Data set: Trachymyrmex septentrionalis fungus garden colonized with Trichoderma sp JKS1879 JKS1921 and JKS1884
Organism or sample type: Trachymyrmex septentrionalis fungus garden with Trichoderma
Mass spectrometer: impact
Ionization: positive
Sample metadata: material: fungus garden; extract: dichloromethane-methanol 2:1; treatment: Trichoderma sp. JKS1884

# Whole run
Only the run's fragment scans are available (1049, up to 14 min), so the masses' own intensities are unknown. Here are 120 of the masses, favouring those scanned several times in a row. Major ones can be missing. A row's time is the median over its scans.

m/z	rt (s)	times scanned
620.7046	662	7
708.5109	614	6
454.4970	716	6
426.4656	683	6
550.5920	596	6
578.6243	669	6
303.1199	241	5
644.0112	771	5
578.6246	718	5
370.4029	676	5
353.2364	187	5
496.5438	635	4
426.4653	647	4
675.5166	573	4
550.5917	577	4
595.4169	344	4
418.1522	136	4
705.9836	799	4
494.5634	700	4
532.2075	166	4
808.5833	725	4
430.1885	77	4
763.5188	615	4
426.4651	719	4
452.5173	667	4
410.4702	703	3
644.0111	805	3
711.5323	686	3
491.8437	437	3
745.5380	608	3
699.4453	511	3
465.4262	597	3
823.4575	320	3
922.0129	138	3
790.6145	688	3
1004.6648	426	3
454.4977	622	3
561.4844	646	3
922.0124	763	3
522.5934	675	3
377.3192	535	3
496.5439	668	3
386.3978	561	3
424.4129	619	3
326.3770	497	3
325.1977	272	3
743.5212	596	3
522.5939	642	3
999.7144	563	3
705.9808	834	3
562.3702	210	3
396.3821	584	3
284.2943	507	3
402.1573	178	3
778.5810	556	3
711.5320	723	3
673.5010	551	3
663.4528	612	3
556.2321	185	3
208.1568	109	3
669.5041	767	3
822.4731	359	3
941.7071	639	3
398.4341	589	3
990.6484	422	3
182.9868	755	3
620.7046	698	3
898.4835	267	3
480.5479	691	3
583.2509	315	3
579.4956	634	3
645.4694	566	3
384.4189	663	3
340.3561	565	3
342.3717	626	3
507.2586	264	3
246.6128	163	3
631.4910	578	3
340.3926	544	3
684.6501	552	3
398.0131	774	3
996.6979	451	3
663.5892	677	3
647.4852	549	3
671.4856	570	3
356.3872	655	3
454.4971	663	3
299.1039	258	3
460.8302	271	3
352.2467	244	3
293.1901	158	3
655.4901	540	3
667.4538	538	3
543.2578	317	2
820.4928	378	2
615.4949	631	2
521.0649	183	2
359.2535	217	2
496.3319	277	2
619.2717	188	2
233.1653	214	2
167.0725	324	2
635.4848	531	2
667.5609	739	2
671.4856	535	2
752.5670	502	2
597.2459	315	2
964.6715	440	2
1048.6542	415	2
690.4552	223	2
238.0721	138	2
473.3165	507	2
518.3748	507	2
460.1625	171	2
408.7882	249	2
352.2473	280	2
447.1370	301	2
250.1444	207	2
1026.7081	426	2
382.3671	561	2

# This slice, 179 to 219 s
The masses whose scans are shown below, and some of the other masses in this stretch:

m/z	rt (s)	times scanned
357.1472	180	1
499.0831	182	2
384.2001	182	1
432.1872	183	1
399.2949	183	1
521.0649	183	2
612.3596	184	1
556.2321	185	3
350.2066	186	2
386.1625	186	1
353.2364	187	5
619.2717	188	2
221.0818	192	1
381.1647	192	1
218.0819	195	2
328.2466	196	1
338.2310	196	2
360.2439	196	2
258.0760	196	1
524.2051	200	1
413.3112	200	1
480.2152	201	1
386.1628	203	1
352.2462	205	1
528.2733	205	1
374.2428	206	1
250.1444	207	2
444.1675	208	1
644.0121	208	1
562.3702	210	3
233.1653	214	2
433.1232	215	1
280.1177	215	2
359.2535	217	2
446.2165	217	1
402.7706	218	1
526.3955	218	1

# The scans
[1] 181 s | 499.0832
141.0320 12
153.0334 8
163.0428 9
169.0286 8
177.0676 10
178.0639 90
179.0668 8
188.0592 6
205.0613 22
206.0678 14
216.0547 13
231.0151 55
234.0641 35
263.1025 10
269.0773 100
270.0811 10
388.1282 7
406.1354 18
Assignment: Reads as calcium adduct ion (CaC16H24N2O12Na+).

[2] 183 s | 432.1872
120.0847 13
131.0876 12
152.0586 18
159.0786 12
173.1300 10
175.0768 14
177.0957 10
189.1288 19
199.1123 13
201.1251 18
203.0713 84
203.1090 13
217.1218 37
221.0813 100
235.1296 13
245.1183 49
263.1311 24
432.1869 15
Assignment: No confident match or formula.

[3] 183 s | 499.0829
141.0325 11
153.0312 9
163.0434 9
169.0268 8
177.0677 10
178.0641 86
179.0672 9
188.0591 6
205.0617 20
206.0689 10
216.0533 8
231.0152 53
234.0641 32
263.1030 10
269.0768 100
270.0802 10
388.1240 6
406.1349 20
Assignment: Reads as calcium adduct ion (CaC16H24N2O12Na+).

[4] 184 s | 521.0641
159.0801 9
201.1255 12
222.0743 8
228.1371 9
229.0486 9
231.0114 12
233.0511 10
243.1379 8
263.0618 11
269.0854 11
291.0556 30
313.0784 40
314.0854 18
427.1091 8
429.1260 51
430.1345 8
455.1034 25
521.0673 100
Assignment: Ranked ion formulas (unconfirmed): C20H22N2NaO9S2+ 0.13.

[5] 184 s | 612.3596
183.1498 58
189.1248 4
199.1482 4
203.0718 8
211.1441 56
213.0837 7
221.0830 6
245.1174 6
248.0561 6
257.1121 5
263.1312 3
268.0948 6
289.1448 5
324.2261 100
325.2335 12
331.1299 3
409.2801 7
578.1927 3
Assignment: Tentative composition C29H50N5O9+.
Peak formulas, by exact mass: 324.2261 = C12H30N5O5+; 268.0948 = C11H14N3O5+; 245.1174 = C15H17O3+; 213.0837 = C4H13N4O6+; 203.0718 = C12H11O3+; 189.1248 = C8H17N2O3+; 183.1498 = C10H19N2O+

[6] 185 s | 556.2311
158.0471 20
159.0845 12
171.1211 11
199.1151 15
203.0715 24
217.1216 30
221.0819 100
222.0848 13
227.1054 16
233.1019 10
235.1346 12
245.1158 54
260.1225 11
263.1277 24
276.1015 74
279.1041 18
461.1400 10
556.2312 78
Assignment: No confident match or formula.

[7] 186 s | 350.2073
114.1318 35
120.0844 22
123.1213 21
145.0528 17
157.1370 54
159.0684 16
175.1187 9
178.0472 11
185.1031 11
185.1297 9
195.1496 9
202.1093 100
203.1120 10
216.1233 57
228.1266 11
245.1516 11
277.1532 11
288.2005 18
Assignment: C18H28N3O4+; most likely C18H27N3O4 as [M+H]+. No structure assigned. A better scan would help confirm this.
Peak formulas, by exact mass: 245.1516 = C11H21N2O4+ (C7H7N lost); 228.1266 = C14H16N2O+•; 216.1233 = C10H18NO4+ (C8H10N2 lost); 202.1093 = C9H16NO4+ (C9H12N2 lost); 195.1496 = C11H19N2O+ (C7H9NO3 lost); 185.1297 = C9H17N2O2+ (C9H11NO2 lost); 159.0684 = C10H9NO+•; 145.0528 = C9H7NO+•

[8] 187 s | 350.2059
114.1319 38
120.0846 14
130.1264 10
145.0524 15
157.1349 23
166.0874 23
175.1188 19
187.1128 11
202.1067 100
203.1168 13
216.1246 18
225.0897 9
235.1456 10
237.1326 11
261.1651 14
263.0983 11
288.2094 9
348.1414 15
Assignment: Tentative composition C18H28N3O4+. A better scan would help confirm this.

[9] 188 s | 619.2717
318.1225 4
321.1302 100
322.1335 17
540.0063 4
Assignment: Tentative composition C30H44NaO12+. A better scan would help confirm this.

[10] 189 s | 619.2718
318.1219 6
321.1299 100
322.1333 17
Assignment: Tentative composition C30H44NaO12+. A better scan would help confirm this.
Peak formulas, by exact mass: 321.1299 = C24H17O+

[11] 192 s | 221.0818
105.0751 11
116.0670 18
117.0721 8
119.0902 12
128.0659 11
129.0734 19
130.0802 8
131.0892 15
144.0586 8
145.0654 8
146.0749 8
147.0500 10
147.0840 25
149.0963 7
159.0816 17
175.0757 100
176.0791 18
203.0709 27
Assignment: Tentative composition C12H13O4+.
Peak formulas, by exact mass: 203.0709 = C12H11O3+ (H2O lost); 175.0757 = C11H11O2+ (CH2O2 lost); 159.0816 = C11H11O+ (CH2O3 lost); 149.0963 = C10H13O+ (C2O3 lost); 145.0654 = C10H9O+ (C2H4O3 lost)

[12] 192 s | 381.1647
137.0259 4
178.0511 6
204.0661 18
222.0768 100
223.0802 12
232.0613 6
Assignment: C18H25N2O7+; most likely C18H24N2O7 as [M+H]+. No structure assigned. Class: Carboxylic acids and derivatives.
Peak formulas, by exact mass: 232.0613 = C12H10NO4+ (C6H15NO3 lost); 222.0768 = C11H12NO4+ (C7H13NO3 lost); 204.0661 = C11H10NO3+ (C7H15NO4 lost); 178.0511 = C9H8NO3+

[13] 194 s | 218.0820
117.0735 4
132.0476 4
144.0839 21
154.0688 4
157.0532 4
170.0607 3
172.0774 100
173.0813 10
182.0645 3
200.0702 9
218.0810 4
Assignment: C12H12NO3+; most likely C12H11NO3 as [M+H]+. No structure assigned.
Peak formulas, by exact mass: 218.0810 = C12H12NO3+ (precursor); 200.0702 = C12H10NO2+ (H2O lost); 172.0774 = C11H10NO+ (CH2O2 lost)

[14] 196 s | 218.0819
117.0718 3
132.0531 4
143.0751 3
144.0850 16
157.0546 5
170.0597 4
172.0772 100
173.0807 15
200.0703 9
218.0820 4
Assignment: C12H12NO3+; most likely C12H11NO3 as [M+H]+. No structure assigned.
Peak formulas, by exact mass: 218.0820 = C12H12NO3+ (precursor); 200.0703 = C12H10NO2+ (H2O lost); 172.0772 = C11H10NO+ (CH2O2 lost)

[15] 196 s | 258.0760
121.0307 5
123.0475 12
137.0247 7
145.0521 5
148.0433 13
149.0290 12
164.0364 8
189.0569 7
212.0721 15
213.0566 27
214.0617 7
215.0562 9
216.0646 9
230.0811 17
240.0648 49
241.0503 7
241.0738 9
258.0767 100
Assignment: Ion formula C14H12NO4+; adduct and structure open. A better scan would help confirm this.

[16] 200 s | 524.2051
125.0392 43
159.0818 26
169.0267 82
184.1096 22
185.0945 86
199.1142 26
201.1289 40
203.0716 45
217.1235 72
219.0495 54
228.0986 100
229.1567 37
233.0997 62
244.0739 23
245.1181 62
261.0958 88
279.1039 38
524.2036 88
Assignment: Unassigned.

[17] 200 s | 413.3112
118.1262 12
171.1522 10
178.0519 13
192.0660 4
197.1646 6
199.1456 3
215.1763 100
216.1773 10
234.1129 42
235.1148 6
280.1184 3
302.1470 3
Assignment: C21H41N4O4+; most likely C21H40N4O4 as [M+H]+. No structure assigned.
Peak formulas, by exact mass: 215.1763 = C11H23N2O2+ (C10H18N2O2 lost); 197.1646 = C11H21N2O+; 178.0519 = C9H8NO3+

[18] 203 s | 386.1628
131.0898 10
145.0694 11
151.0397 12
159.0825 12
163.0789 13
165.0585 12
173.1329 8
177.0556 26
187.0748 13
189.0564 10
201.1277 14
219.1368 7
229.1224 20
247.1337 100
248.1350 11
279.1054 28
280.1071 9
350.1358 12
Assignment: Ion formula C18H28NO6S+; adduct and structure open.
Peak formulas, by exact mass: 279.1054 = C15H19O3S+ (C3H9NO3 lost); 247.1337 = C15H19O3+ (C3H9NO3S lost); 229.1224 = C15H17O2+; 201.1277 = C14H17O+ (C4H11NO5S lost); 189.0564 = C11H9O3+; 177.0556 = C10H9O3+; 173.1329 = C13H17+; 165.0585 = C6H13O3S+; 163.0789 = C7H15O2S+; 159.0825 = C11H11O+; 151.0397 = C8H7O3+; 145.0694 = C7H13OS+; 131.0898 = C7H15S+

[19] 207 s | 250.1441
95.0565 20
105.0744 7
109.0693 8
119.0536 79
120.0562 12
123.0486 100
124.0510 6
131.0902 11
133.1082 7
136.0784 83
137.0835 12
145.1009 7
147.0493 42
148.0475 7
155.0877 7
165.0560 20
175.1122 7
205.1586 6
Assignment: Ion formula C14H20NO3+; adduct and structure open. Some main peaks are unassigned, so the spectrum may be mixed.

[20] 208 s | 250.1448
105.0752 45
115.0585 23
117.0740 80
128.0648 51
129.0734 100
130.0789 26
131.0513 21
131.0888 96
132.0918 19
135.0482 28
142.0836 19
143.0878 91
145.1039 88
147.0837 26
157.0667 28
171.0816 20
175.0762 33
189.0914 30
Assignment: Tentative composition C14H20NO3+. Some main peaks are unassigned, so the spectrum may be mixed.

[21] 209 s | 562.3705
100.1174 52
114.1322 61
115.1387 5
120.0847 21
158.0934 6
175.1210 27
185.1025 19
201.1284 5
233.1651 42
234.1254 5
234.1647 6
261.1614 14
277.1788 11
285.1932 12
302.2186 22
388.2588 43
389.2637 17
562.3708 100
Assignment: Tentative composition C28H48N7O5+.
Peak formulas, by exact mass: 562.3708 = C28H48N7O5+ (precursor); 302.2186 = C13H28N5O3+; 285.1932 = C13H25N4O3+; 261.1614 = C15H21N2O2+; 234.1254 = C12H16N3O2+; 233.1651 = C14H21N2O+; 201.1284 = C14H17O+; 158.0934 = C6H12N3O2+

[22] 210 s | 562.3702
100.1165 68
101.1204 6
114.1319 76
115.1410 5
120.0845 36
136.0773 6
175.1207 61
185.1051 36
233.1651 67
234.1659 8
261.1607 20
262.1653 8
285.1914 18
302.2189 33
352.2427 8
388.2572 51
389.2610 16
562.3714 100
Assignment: Tentative composition C28H48N7O5+.
Peak formulas, by exact mass: 562.3714 = C28H48N7O5+ (precursor); 388.2572 = C17H34N5O5+ (C11H14N2 lost); 352.2427 = C22H30N3O+; 302.2189 = C13H28N5O3+; 285.1914 = C8H25N6O5+; 261.1607 = C15H21N2O2+; 233.1651 = C14H21N2O+; 185.1051 = C7H13N4O2+; 175.1207 = C6H15N4O2+; 136.0773 = C8H10NO+

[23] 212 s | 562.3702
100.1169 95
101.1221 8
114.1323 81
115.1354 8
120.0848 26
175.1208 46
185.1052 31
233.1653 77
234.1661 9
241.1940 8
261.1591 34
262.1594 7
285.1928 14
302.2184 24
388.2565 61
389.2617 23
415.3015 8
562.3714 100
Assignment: Tentative composition C28H48N7O5+.
Peak formulas, by exact mass: 562.3714 = C28H48N7O5+ (precursor); 388.2565 = C17H34N5O5+ (C11H14N2 lost); 302.2184 = C13H28N5O3+; 285.1928 = C13H25N4O3+; 262.1594 = C19H20N+; 241.1940 = C13H25N2O2+; 233.1653 = C14H21N2O+; 185.1052 = C7H13N4O2+; 175.1208 = C6H15N4O2+

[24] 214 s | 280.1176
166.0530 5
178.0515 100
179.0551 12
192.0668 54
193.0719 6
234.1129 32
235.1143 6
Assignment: C14H18NO5+; most likely C14H17NO5 as [M+H]+. No structure assigned. Class: Carboxylic acids and derivatives.
Possible structures for C14H17NO5 [M+H]+ (probability): CC(C)CC(C(=O)O)N1Cc2c(O)cc(O)cc2C1=O (in silico): 22%; none of these: 78%
Peak formulas, by exact mass: 234.1129 = C13H16NO3+ (CH2O2 lost); 192.0668 = C10H10NO3+ (C4H8O2 lost); 178.0515 = C9H8NO3+ (C5H10O2 lost)

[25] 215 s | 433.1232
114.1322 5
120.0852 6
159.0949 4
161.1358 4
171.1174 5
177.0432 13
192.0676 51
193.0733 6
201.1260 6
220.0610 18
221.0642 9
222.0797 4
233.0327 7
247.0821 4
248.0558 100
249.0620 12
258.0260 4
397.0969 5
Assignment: [M+H]+ of C20H20N2O9; a weak lead is Trichodermamide A, COc1ccc2cc(NC(=O)C3=NOC4C(O)C=CC(O)C4(O)C3)c(=O)oc2c1OC or something close to it.
Possible structures for C20H20N2O9 [M+H]+ (probability): Trichodermamide A, COc1ccc2cc(NC(=O)C3=NOC4C(O)C=CC(O)C4(O)C3)c(=O)oc2c1OC: 32%; Trichodermamide D, COc1ccc2cc(NC(=O)C3=NOC4C(O)C(O)C=CC4(O)C3)c(=O)oc2c1OC: 13%; COc1ccc2cc(OC(=O)C3=NOC4C(O)C=CC(O)C4(O)C3)c(=O)[nH]c2c1OC: 11%; none of these: 44%
Peak formulas, by exact mass: 248.0558 = C12H10NO5+ (C8H11NO4 lost); 220.0610 = C11H10NO4+; 192.0676 = C10H10NO3+; 177.0432 = C9H7NO3+•; 171.1174 = C13H15+

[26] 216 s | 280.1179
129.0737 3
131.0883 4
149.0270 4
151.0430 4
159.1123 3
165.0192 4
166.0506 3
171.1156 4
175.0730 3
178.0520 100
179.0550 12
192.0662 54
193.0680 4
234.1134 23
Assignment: C14H18NO5+; most likely C14H17NO5 as [M+H]+. No structure assigned. Class: Carboxylic acids and derivatives.
Possible structures for C14H17NO5 [M+H]+ (probability): CC(C)CC(C(=O)O)N1Cc2c(O)cc(O)cc2C1=O (in silico): 22%; none of these: 78%
Peak formulas, by exact mass: 234.1134 = C13H16NO3+ (CH2O2 lost); 192.0662 = C10H10NO3+ (C4H8O2 lost); 178.0520 = C9H8NO3+ (C5H10O2 lost)

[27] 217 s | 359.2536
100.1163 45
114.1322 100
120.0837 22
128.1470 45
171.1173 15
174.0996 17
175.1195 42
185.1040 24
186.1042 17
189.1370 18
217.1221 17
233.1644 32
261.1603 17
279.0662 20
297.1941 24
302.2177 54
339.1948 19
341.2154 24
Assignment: No confident match or formula.

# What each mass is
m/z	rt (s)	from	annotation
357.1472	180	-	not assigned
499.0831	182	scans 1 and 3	probably a calcium adduct ion
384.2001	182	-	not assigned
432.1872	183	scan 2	not assigned
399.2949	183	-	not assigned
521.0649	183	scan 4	not assigned
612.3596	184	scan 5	tentatively C29H50N5O9+
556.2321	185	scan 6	not assigned
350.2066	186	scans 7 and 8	probably C18H27N3O4 [M+H]+
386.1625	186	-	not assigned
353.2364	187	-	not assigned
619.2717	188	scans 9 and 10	tentatively C30H44NaO12+
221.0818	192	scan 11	tentatively C12H13O4+
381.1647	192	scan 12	probably C18H24N2O7 [M+H]+
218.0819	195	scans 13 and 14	probably C12H11NO3 [M+H]+
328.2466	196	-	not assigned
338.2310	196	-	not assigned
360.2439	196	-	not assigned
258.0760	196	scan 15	probably C14H12NO4+
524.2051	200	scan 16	not assigned
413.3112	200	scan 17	probably C21H40N4O4 [M+H]+
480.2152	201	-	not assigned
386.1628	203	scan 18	C18H28NO6S+
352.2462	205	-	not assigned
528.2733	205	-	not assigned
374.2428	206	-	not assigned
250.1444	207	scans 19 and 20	probably C14H20NO3+ (the spectrum may be mixed)
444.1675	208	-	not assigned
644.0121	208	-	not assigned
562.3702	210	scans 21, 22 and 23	tentatively C28H48N7O5+
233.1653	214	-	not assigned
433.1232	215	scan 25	tentatively Trichodermamide A or an isomer, C20H20N2O9 [M+H]+
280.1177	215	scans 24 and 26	probably C14H17NO5 [M+H]+
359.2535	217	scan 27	not assigned
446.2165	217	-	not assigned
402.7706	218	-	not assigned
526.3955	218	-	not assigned